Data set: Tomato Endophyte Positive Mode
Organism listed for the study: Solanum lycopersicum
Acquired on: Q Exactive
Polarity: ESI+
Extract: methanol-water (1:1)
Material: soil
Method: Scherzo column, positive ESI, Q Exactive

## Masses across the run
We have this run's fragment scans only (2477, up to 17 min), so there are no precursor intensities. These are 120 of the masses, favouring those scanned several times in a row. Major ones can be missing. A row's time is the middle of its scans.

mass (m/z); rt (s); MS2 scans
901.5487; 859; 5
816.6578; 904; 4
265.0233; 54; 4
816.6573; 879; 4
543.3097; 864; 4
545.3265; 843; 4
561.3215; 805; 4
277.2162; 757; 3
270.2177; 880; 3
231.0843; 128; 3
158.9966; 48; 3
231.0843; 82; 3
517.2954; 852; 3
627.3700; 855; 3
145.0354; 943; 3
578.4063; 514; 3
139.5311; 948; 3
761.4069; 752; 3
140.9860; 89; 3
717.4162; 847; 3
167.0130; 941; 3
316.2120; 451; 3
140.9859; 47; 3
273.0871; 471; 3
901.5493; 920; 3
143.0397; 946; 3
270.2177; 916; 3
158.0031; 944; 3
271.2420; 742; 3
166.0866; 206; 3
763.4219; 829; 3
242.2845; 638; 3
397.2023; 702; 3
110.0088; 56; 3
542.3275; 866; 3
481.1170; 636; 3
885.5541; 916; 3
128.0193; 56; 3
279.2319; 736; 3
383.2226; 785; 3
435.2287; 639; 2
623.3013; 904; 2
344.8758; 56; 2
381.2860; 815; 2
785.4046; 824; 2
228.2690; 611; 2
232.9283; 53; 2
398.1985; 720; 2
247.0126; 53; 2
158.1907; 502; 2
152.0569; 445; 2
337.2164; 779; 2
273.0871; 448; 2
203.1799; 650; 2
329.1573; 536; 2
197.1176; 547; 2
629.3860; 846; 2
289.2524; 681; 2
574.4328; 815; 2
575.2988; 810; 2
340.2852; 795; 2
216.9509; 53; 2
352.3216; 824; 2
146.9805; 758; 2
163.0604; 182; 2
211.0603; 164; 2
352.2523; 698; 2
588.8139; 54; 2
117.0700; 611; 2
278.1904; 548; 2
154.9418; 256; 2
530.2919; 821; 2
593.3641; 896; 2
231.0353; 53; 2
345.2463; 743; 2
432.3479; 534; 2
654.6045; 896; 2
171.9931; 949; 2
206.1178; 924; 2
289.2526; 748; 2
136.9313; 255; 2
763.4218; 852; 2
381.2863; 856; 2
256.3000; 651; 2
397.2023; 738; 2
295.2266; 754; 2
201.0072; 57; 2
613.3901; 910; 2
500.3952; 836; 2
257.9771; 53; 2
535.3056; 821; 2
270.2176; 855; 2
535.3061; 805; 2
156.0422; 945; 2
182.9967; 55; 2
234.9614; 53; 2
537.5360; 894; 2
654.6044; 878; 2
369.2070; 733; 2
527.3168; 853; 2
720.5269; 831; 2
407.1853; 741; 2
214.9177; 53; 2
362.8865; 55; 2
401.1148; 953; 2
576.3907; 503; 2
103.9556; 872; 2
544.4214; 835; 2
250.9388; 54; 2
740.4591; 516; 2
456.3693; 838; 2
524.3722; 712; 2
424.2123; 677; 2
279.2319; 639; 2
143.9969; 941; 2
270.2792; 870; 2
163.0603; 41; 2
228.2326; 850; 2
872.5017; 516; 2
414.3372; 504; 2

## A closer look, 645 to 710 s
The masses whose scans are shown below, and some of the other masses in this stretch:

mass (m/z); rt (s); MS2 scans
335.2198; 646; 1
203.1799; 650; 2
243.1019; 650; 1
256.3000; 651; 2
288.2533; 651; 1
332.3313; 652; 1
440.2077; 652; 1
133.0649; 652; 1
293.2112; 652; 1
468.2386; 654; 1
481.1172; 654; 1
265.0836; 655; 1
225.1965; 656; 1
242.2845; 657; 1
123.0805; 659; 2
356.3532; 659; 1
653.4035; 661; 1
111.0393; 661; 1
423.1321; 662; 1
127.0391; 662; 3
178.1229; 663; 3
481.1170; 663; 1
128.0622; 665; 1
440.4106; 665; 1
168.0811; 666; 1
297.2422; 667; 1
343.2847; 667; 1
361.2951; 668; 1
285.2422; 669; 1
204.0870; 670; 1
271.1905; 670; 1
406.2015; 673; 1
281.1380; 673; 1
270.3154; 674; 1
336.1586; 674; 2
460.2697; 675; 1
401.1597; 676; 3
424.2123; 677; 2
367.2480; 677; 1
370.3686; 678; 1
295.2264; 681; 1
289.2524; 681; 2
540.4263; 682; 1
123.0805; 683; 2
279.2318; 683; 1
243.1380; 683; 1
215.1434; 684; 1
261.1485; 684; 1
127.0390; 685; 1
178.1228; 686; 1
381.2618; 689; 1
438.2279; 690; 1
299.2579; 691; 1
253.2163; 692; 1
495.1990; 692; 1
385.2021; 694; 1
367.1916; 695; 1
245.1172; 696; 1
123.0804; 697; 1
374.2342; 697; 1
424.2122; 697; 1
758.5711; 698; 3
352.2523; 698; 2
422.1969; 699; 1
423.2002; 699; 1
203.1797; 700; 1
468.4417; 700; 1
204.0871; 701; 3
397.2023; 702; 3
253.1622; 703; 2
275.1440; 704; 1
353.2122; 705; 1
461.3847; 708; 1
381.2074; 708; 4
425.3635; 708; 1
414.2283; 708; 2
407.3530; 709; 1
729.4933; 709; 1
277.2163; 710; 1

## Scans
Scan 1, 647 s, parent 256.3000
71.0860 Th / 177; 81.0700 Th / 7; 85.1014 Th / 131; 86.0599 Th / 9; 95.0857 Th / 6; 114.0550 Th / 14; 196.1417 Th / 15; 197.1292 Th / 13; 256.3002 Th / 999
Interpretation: Composition C17H38N+; not identified further. Confidence 1.00.
Assigned peaks: 71.0860 C5H11+ | 85.1014 C6H13+ | 256.3002 C17H38N+ (precursor)

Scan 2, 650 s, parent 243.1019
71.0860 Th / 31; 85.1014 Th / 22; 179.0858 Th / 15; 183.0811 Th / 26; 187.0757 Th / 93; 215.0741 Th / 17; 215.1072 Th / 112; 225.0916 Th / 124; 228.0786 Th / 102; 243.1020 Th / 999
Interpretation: Composition C15H15O3+; not identified further. Confidence 1.00.
Assigned peaks: 179.0858 C14H11+ | 183.0811 C13H11O+ | 187.0757 C12H11O2+ | 215.1072 C14H15O2+ | 225.0916 C15H13O2+ | 228.0786 C14H12O3+• | 243.1020 C15H15O3+ (precursor)

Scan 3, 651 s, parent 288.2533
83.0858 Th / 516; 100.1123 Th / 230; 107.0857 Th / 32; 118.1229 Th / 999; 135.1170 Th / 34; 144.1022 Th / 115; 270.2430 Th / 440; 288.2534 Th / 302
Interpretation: Ion C16H34NO3+, likely [M+H]+ of C16H33NO3; structure open. Confidence 1.00. Likely class: Fatty Acyls.
Assigned peaks: 83.0858 C6H11+ | 100.1123 C6H14N+ | 118.1229 C6H16NO+ | 144.1022 C7H14NO2+ | 270.2430 C16H32NO2+ | 288.2534 C16H34NO3+ (precursor)

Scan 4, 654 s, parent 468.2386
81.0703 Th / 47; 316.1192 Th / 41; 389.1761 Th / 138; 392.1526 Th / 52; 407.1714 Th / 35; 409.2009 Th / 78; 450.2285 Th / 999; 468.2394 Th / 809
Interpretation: Formula only (level 4): ion C27H34NO6+; adduct uncertain.
Assigned peaks: 81.0703 C6H9+ | 316.1192 C17H18NO5+ | 389.1761 C25H25O4+ | 409.2009 C25H29O5+ | 450.2285 C27H32NO5+ | 468.2394 C27H34NO6+ (precursor)

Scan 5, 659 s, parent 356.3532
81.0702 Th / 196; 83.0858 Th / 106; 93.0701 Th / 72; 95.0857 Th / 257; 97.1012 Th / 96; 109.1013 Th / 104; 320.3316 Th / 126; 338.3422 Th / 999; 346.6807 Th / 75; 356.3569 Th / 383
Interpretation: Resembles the [M+H]+ spectrum of FA 22:1 (m/z 339.3258); the precursor differs by +H3N. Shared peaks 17, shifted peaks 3. That gives C22H46NO2+. The scaffold is a hypothesis.
Assigned peaks: 81.0702 C6H9+ | 83.0858 C6H11+ | 93.0701 C7H9+ | 95.0857 C7H11+ | 97.1012 C7H13+ | 109.1013 C8H13+ | 320.3316 C22H42N+ | 338.3422 C22H44NO+ | 356.3569 C22H46NO2+ (precursor)

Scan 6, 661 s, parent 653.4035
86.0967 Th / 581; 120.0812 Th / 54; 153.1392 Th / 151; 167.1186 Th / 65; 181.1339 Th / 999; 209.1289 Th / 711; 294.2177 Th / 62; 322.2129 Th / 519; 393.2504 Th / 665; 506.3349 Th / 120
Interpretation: Low-mass fragments fit 167.1186 C9H15N2O+, 153.1392 C9H17N2+, 120.0812 C8H10N+, 86.0967 C5H12N+. Often a marker: 86.0967 (leucine or isoleucine immonium); isomers are possible. Formula: undetermined. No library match.

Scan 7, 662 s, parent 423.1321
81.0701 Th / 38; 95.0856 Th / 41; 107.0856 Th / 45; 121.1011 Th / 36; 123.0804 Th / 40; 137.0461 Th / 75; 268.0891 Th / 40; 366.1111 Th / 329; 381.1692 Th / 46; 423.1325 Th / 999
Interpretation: Low-mass fragments fit 137.0461 C5H5N4O+, 121.1011 C9H13+, 107.0856 C8H11+, 95.0856 C7H11+, 81.0701 C6H9+. Formula: undetermined. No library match.

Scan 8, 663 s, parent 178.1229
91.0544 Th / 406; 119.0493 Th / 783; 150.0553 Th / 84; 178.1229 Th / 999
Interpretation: Composition C11H16NO+; not identified further. Confidence 1.00.
Assigned peaks: 91.0544 C7H7+ | 119.0493 C8H7O+ | 178.1229 C11H16NO+ (precursor)
Structure candidates for C11H16NO [M]+, most likely first: [(E)-2-(4-hydroxyphenyl)ethenyl]-trimethylazanium, C[N+](C)(C)C=Cc1ccc(O)cc1 12% | trimethyl(phenacyl)azanium, C[N+](C)(C)CC(=O)c1ccccc1 10% | trimethyl-(4-methylbenzoyl)azanium, Cc1ccc(C(=O)[N+](C)(C)C)cc1 6% | (2-formylphenyl)methyl-trimethylazanium, C[N+](C)(C)Cc1ccccc1C=O 5% | other 67%

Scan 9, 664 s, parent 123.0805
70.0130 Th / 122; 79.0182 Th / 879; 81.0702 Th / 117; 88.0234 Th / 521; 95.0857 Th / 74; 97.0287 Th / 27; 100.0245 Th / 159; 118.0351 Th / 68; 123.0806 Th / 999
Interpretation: Ion C8H11O+, likely [M+H]+ of C8H10O; structure open. Confidence 0.96.
Assigned peaks: 79.0182 C5H3O+ | 81.0702 C6H9+ | 95.0857 C7H11+ | 123.0806 C8H11O+ (precursor)

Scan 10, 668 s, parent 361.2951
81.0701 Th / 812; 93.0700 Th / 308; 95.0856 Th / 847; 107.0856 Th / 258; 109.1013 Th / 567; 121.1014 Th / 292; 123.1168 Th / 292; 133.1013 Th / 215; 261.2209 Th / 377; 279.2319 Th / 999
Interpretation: Ion C20H41O5+, likely [M+H]+ of C20H40O5; structure open. Confidence 0.99.
Assigned peaks: 81.0701 C6H9+ | 93.0700 C7H9+ | 95.0856 C7H11+ | 107.0856 C8H11+ | 109.1013 C8H13+ | 121.1014 C9H13+ | 123.1168 C9H15+ | 133.1013 C10H13+ | 261.2209 C18H29O+ | 279.2319 C18H31O2+

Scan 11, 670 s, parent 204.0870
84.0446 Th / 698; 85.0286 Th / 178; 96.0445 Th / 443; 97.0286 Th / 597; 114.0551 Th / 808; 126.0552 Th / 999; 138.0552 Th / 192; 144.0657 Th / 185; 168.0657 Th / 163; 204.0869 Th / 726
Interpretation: Composition C8H14NO5+; not identified further. Confidence 1.00. Likely class: Organooxygen compounds.
Assigned peaks: 84.0446 C4H6NO+ | 85.0286 C4H5O2+ | 96.0445 C5H6NO+ | 97.0286 C5H5O2+ | 114.0551 C5H8NO2+ | 126.0552 C6H8NO2+ | 138.0552 C7H8NO2+ | 144.0657 C6H10NO3+ | 168.0657 C8H10NO3+ | 204.0869 C8H14NO5+ (precursor)

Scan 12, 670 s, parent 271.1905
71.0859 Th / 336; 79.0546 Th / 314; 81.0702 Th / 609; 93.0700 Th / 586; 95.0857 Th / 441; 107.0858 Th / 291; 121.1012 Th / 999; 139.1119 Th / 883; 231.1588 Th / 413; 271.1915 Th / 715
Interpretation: Composition C15H27O4+; not identified further. Confidence 1.00.
Assigned peaks: 71.0859 C5H11+ | 79.0546 C6H7+ | 81.0702 C6H9+ | 93.0700 C7H9+ | 95.0857 C7H11+ | 107.0858 C8H11+ | 121.1012 C9H13+ | 139.1119 C9H15O+ | 231.1588 C12H23O4+ | 271.1915 C15H27O4+ (precursor)
Structure candidates for C15H26O4 [M+H]+, most likely first: C=CCOC(=O)CCCCCCCCC(=O)OCC (in silico) 11% | 12-oxo-12-prop-2-enoxydodecanoic acid, C=CCOC(=O)CCCCCCCCCCC(=O)O 5% | other 84%

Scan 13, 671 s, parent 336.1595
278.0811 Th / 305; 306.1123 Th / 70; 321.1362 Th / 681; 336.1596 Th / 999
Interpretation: Ion C21H22NO3+, likely [M+H]+ of C21H21NO3; structure open. Confidence 0.89.
Assigned peaks: 278.0811 C17H12NO3+ | 306.1123 C19H16NO3+ | 321.1362 C20H19NO3+• | 336.1596 C21H22NO3+ (precursor)
Structure candidates for C21H21NO3 [M+H]+, most likely first: 6-methoxy-3,3,5,12-tetramethylpyrano[2,3-c]acridin-7-one, COc1c(C)c2c(c3c1c(=O)c1ccccc1n3C)C=CC(C)(C)O2 7% | COc1c(C)ccc2oc(=O)c3c4c(ccc3c12)NC(C)(C)C=C4C 3% | other 90%

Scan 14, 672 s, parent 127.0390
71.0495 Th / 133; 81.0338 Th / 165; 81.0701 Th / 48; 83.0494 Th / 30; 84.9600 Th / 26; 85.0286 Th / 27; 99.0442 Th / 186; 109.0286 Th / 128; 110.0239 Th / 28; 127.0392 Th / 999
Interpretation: Composition C6H7O3+; not identified further. Confidence 1.00.
Assigned peaks: 71.0495 C4H7O+ | 81.0338 C5H5O+ | 83.0494 C5H7O+ | 85.0286 C4H5O2+ | 99.0442 C5H7O2+ | 109.0286 C6H5O2+ | 127.0392 C6H7O3+ (precursor)

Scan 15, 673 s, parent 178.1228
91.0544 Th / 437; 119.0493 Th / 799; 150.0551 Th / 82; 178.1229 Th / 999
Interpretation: Composition C11H16NO+; not identified further. Confidence 1.00.
Assigned peaks: 91.0544 C7H7+ | 119.0493 C8H7O+ | 178.1229 C11H16NO+ (precursor)
Structure candidates for C11H16NO [M]+, most likely first: [(E)-2-(4-hydroxyphenyl)ethenyl]-trimethylazanium, C[N+](C)(C)C=Cc1ccc(O)cc1 12% | trimethyl(phenacyl)azanium, C[N+](C)(C)CC(=O)c1ccccc1 10% | trimethyl-(4-methylbenzoyl)azanium, Cc1ccc(C(=O)[N+](C)(C)C)cc1 6% | (2-formylphenyl)methyl-trimethylazanium, C[N+](C)(C)Cc1ccccc1C=O 5% | other 67%

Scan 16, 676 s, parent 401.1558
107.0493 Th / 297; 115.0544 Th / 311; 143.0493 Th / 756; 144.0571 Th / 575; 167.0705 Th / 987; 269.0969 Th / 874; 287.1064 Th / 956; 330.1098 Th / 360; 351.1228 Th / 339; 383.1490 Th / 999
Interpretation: Low-mass fragments fit 115.0544 C9H7+, 107.0493 C7H7O+. Formula candidates: C20H26NaO7+, score 0.29. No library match.

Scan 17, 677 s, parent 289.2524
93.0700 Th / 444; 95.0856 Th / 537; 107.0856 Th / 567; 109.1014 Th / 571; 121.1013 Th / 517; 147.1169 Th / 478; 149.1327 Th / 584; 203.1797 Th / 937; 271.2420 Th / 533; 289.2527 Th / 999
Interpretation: Composition C20H33O+; not identified further. Confidence 1.00.
Assigned peaks: 93.0700 C7H9+ | 95.0856 C7H11+ | 107.0856 C8H11+ | 109.1014 C8H13+ | 121.1013 C9H13+ | 147.1169 C11H15+ | 149.1327 C11H17+ | 203.1797 C15H23+ | 271.2420 C20H31+ | 289.2527 C20H33O+ (precursor)

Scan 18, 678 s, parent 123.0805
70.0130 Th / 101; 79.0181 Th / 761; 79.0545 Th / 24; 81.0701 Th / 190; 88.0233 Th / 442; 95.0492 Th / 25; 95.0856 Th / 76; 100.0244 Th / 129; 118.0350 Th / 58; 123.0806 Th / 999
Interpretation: Ion C8H11O+, likely [M+H]+ of C8H10O; structure open. Confidence 0.99.
Assigned peaks: 79.0181 C5H3O+ | 81.0701 C6H9+ | 95.0856 C7H11+ | 123.0806 C8H11O+ (precursor)
Structure candidates for C8H10O [M+H]+, most likely first: 4-Ethylphenol, CCc1ccc(O)cc1 7% | 1-Phenylethanol, CC(O)c1ccccc1 5% | 2-Methylbenzyl alcohol, Cc1ccccc1CO 4% | 2,6-Xylenol, Cc1cccc(C)c1O 3% | other 81%

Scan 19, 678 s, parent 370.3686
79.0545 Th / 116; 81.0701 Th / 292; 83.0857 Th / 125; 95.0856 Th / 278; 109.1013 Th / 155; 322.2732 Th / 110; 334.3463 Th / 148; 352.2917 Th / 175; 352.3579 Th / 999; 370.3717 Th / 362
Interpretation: Level 3: related to SPB 17:1;O2, with +C6H12 (+84.0939 Da). (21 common, 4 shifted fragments) Ion C23H48NO2+, neutral C23H47NO2. Treat the relationship as a lead only.
Assigned peaks: 79.0545 C6H7+ | 81.0701 C6H9+ | 83.0857 C6H11+ | 95.0856 C7H11+ | 109.1013 C8H13+ | 334.3463 C23H44N+ | 352.3579 C23H46NO+ | 370.3717 C23H48NO2+ (precursor)

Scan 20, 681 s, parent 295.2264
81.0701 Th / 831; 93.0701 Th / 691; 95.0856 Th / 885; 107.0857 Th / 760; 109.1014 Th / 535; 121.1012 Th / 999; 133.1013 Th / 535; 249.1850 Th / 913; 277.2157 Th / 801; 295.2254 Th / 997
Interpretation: C18H30O3, [M+H]+: FA 18:3;O or an isomer (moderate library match).
Assigned peaks: 81.0701 C6H9+ | 93.0701 C7H9+ | 95.0856 C7H11+ | 107.0857 C8H11+ | 109.1014 C8H13+ | 121.1012 C9H13+ | 133.1013 C10H13+ | 277.2157 C18H29O2+ | 295.2254 C18H31O3+ (precursor)

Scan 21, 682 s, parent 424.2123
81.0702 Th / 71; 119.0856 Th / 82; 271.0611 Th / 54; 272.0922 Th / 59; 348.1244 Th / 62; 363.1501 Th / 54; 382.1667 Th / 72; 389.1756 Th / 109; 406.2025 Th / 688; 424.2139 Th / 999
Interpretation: Ion formula probably C25H30NO5+. Confidence 0.50.
Assigned peaks: 81.0702 C6H9+ | 119.0856 C9H11+ | 271.0611 C15H11O5+ | 272.0922 C15H14NO4+ | 382.1667 C22H24NO5+ | 389.1756 C25H25O4+ | 406.2025 C25H28NO4+ | 424.2139 C25H30NO5+ (precursor)

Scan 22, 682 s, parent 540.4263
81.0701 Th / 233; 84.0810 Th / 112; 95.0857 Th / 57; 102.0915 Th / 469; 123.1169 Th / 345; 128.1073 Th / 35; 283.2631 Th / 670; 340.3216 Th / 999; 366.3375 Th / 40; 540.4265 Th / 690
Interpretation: Composition C31H58NO6+; not identified further. Confidence 0.99. Likely class: Fatty Acyls.
Assigned peaks: 81.0701 C6H9+ | 84.0810 C5H10N+ | 95.0857 C7H11+ | 102.0915 C5H12NO+ | 123.1169 C9H15+ | 283.2631 C18H35O2+ | 340.3216 C21H42NO2+ | 366.3375 C23H44NO2+ | 540.4265 C31H58NO6+ (precursor)

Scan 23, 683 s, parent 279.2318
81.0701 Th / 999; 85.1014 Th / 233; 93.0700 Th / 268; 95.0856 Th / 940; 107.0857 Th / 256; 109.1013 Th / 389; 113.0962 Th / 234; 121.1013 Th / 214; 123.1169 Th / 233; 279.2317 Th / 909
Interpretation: Composition C18H31O2+; not identified further. Confidence 1.00.
Assigned peaks: 81.0701 C6H9+ | 85.1014 C6H13+ | 93.0700 C7H9+ | 95.0856 C7H11+ | 107.0857 C8H11+ | 109.1013 C8H13+ | 113.0962 C7H13O+ | 121.1013 C9H13+ | 123.1169 C9H15+ | 279.2317 C18H31O2+ (precursor)

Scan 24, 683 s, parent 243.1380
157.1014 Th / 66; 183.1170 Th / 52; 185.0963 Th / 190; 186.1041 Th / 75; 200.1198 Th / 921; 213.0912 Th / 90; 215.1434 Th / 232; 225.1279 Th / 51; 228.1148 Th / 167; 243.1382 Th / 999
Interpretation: Composition C16H19O2+; not identified further. Confidence 1.00.
Assigned peaks: 157.1014 C12H13+ | 183.1170 C14H15+ | 185.0963 C13H13O+ | 200.1198 C14H16O+• | 213.0912 C14H13O2+ | 215.1434 C15H19O+ | 225.1279 C16H17O+ | 228.1148 C15H16O2+• | 243.1382 C16H19O2+ (precursor)

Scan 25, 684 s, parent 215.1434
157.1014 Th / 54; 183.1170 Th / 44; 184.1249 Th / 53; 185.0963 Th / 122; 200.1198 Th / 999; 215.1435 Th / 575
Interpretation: Composition C15H19O+; not identified further. Confidence 0.95.
Assigned peaks: 157.1014 C12H13+ | 183.1170 C14H15+ | 185.0963 C13H13O+ | 200.1198 C14H16O+• | 215.1435 C15H19O+ (precursor)

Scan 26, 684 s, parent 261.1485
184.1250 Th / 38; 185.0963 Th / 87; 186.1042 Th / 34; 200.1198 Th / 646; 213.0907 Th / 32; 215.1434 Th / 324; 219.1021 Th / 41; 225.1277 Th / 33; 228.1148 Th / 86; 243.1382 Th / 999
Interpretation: Ion C16H21O3+, likely [M+H]+ of C16H20O3; structure open. Confidence 0.92.
Assigned peaks: 185.0963 C13H13O+ | 200.1198 C14H16O+• | 215.1434 C15H19O+ | 219.1021 C13H15O3+ | 243.1382 C16H19O2+
Structure candidates for C16H20O3 [M+H]+, most likely first: Lacinilene C 7-methyl ether, COc1cc2c(cc1C)C(C(C)C)=CC(=O)C2(C)O 28% | COc1c(C)cc(C(=CC(=O)O)C2CC2)c(C)c1C 7% | other 65%

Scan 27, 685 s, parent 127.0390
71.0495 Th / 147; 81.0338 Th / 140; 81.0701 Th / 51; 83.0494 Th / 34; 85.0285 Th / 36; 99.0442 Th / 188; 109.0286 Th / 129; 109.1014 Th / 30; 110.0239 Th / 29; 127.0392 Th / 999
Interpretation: Composition C6H7O3+; not identified further. Confidence 1.00.
Assigned peaks: 71.0495 C4H7O+ | 81.0338 C5H5O+ | 83.0494 C5H7O+ | 85.0285 C4H5O2+ | 99.0442 C5H7O2+ | 109.0286 C6H5O2+ | 127.0392 C6H7O3+ (precursor)

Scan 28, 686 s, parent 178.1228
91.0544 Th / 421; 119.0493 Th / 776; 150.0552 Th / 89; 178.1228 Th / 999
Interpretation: Composition C11H16NO+; not identified further. Confidence 1.00.
Assigned peaks: 91.0544 C7H7+ | 119.0493 C8H7O+ | 178.1228 C11H16NO+ (precursor)
Structure candidates for C11H16NO [M]+, most likely first: [(E)-2-(4-hydroxyphenyl)ethenyl]-trimethylazanium, C[N+](C)(C)C=Cc1ccc(O)cc1 12% | trimethyl(phenacyl)azanium, C[N+](C)(C)CC(=O)c1ccccc1 10% | trimethyl-(4-methylbenzoyl)azanium, Cc1ccc(C(=O)[N+](C)(C)C)cc1 6% | (2-formylphenyl)methyl-trimethylazanium, C[N+](C)(C)Cc1ccccc1C=O 5% | other 67%

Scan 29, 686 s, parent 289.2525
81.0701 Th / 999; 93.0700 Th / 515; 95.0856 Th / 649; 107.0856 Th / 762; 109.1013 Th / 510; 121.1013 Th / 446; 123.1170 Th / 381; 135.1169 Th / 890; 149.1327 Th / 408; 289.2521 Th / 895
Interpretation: Composition C20H33O+; not identified further. Confidence 1.00.
Assigned peaks: 81.0701 C6H9+ | 93.0700 C7H9+ | 95.0856 C7H11+ | 107.0856 C8H11+ | 109.1013 C8H13+ | 121.1013 C9H13+ | 123.1170 C9H15+ | 135.1169 C10H15+ | 149.1327 C11H17+ | 289.2521 C20H33O+ (precursor)

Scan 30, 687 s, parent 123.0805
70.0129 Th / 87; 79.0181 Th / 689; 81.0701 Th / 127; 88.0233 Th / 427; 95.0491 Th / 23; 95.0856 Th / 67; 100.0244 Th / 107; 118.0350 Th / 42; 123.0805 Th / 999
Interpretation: Ion C8H11O+, likely [M+H]+ of C8H10O; structure open. Confidence 0.99.
Assigned peaks: 79.0181 C5H3O+ | 81.0701 C6H9+ | 95.0856 C7H11+ | 123.0805 C8H11O+ (precursor)
Structure candidates for C8H10O [M+H]+, most likely first: 4-Ethylphenol, CCc1ccc(O)cc1 13% | 1-Phenylethanol, CC(O)c1ccccc1 5% | 2-Methylbenzyl alcohol, Cc1ccccc1CO 4% | 2,6-Xylenol, Cc1cccc(C)c1O 3% | other 75%

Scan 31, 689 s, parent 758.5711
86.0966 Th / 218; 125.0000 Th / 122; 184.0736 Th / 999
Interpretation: phosphatidylcholine; PC 34:2; C42H80NO8P; [M+H]+.
Assigned peaks: 86.0966 C5H12N+ | 125.0000 C2H6O4P+ | 184.0736 C5H15NO4P+

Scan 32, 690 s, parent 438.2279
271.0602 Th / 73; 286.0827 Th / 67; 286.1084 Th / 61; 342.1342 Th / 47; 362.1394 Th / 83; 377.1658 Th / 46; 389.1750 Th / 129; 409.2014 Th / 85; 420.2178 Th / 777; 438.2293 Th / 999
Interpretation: Ion formula probably C26H32NO5+. Confidence 0.50.
Assigned peaks: 271.0602 C15H11O5+ | 286.1084 C16H16NO4+ | 342.1342 C19H20NO5+ | 389.1750 C25H25O4+ | 409.2014 C25H29O5+ | 420.2178 C26H30NO4+ | 438.2293 C26H32NO5+ (precursor)

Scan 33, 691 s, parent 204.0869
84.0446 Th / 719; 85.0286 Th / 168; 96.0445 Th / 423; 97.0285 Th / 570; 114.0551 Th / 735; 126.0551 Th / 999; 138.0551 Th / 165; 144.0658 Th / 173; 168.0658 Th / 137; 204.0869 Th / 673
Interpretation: Composition C8H14NO5+; not identified further. Confidence 1.00.
Assigned peaks: 84.0446 C4H6NO+ | 85.0286 C4H5O2+ | 96.0445 C5H6NO+ | 97.0285 C5H5O2+ | 114.0551 C5H8NO2+ | 126.0551 C6H8NO2+ | 138.0551 C7H8NO2+ | 144.0658 C6H10NO3+ | 168.0658 C8H10NO3+ | 204.0869 C8H14NO5+ (precursor)

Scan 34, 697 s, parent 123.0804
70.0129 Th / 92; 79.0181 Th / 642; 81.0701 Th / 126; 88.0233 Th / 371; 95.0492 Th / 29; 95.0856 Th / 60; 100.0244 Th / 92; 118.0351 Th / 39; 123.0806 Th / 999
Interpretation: Ion C8H11O+, likely [M+H]+ of C8H10O; structure open. Confidence 0.99.
Assigned peaks: 79.0181 C5H3O+ | 81.0701 C6H9+ | 95.0492 C6H7O+ | 95.0856 C7H11+ | 123.0806 C8H11O+ (precursor)
Structure candidates for C8H10O [M+H]+, most likely first: 4-Ethylphenol, CCc1ccc(O)cc1 13% | 1-Phenylethanol, CC(O)c1ccccc1 5% | 2-Methylbenzyl alcohol, Cc1ccccc1CO 4% | 2,6-Xylenol, Cc1cccc(C)c1O 3% | other 75%

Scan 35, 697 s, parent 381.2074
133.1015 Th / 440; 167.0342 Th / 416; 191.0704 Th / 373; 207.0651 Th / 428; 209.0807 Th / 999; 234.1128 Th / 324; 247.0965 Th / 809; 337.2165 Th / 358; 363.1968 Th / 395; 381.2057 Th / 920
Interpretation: The ion is best explained as C24H29O4+.
Assigned peaks: 133.1015 C10H13+ | 167.0342 C8H7O4+ | 191.0704 C11H11O3+ | 207.0651 C11H11O4+ | 209.0807 C11H13O4+ | 247.0965 C14H15O4+ | 337.2165 C23H29O2+ | 363.1968 C24H27O3+ | 381.2057 C24H29O4+ (precursor)

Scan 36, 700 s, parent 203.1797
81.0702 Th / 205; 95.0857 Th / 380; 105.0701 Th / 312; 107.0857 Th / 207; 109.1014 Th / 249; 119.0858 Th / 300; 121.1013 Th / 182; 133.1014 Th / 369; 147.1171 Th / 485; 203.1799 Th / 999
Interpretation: Composition C15H23+; not identified further. Confidence 1.00.
Assigned peaks: 81.0702 C6H9+ | 95.0857 C7H11+ | 105.0701 C8H9+ | 107.0857 C8H11+ | 109.1014 C8H13+ | 119.0858 C9H11+ | 121.1013 C9H13+ | 133.1014 C10H13+ | 147.1171 C11H15+ | 203.1799 C15H23+ (precursor)

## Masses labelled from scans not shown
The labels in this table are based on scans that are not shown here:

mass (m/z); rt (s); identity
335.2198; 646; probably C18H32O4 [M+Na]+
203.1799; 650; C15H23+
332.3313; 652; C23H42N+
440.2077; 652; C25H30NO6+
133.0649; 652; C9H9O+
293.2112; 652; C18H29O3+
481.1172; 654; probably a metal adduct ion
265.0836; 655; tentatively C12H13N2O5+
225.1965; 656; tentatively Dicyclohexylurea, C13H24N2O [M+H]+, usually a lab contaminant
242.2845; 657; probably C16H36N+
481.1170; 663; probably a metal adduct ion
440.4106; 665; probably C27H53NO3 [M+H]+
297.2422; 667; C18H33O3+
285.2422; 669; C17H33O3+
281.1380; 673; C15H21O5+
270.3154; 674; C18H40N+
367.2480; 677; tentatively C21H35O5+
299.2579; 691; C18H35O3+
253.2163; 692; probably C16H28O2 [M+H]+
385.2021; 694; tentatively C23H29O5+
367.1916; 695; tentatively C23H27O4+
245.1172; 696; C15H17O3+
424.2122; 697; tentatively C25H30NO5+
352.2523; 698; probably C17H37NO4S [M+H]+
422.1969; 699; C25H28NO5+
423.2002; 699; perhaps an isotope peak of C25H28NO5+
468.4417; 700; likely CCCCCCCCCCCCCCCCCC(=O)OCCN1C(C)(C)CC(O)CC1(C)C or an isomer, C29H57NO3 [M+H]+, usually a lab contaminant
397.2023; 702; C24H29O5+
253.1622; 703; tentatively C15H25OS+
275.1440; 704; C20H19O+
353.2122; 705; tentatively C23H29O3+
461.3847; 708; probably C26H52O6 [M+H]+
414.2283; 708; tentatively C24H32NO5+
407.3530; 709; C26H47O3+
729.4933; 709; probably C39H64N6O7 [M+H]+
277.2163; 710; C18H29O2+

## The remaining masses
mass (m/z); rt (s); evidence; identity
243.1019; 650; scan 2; C15H15O3+
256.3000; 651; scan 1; C17H38N+
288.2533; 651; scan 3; probably C16H33NO3 [M+H]+
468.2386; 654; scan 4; C27H34NO6+
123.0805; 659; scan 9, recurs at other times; probably C8H10O [M+H]+ (perhaps background, or a peak's tail)
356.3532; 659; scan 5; C22H46NO2+
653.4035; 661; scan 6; no label
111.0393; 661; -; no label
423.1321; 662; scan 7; no label
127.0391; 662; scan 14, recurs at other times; C6H7O3+ (perhaps background, or a peak's tail)
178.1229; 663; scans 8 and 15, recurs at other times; C11H16NO+ (perhaps background, or a peak's tail)
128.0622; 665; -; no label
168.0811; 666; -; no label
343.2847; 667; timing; probably [M+H-H2O]+ of the molecule that gives 361.2951 (C20H40O5)
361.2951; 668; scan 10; probably C20H40O5 [M+H]+
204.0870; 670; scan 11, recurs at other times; C8H14NO5+ (perhaps background, or a peak's tail)
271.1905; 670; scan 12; C15H27O4+
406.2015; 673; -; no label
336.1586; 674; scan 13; probably C21H21NO3 [M+H]+
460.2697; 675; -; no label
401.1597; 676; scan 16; no label
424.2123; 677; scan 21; tentatively C25H30NO5+
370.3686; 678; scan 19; C23H48NO2+
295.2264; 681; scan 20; tentatively FA 18:3;O or an isomer, C18H30O3 [M+H]+
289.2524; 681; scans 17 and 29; C20H33O+
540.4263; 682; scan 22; C31H58NO6+
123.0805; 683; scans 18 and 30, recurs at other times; probably C8H10O [M+H]+ (perhaps background, or a peak's tail)
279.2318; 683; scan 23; C18H31O2+
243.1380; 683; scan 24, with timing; probably [M+H-H2O]+ of the molecule that gives 261.1485 (C16H20O3)
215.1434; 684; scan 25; C15H19O+
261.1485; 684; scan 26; probably C16H20O3 [M+H]+
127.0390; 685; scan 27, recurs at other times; C6H7O3+ (perhaps background, or a peak's tail)
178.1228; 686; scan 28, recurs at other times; C11H16NO+ (perhaps background, or a peak's tail)
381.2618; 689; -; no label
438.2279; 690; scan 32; tentatively C26H32NO5+
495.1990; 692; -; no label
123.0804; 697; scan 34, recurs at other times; probably C8H10O [M+H]+ (perhaps background, or a peak's tail)
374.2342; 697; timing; probably [M+Na]+ of the molecule that gives 352.2523 (C17H37NO4S)
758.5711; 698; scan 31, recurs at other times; PC 34:2, C42H80NO8P [M+H]+ (perhaps background, or a peak's tail)
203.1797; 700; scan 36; C15H23+
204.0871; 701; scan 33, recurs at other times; C8H14NO5+ (perhaps background, or a peak's tail)
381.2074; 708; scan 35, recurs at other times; C24H29O4+ (perhaps background, or a peak's tail)
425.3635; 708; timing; probably [M+H-2H2O]+ of the molecule that gives 461.3847 (C26H52O6)

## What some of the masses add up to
- At 668 s, 2 masses probably come from one molecule, C20H40O5: 361.2951 [M+H]+ and 343.2847 [M+H-H2O]+.
- At 684 s, 2 masses probably come from one molecule, C16H20O3: 261.1485 [M+H]+ and 243.1380 [M+H-H2O]+.
- At 698 s, 2 masses probably come from one molecule, C17H37NO4S: 352.2523 [M+H]+ and 374.2342 [M+Na]+.
- At 708 s, 2 masses probably come from one molecule, C26H52O6: 461.3847 [M+H]+ and 425.3635 [M+H-2H2O]+.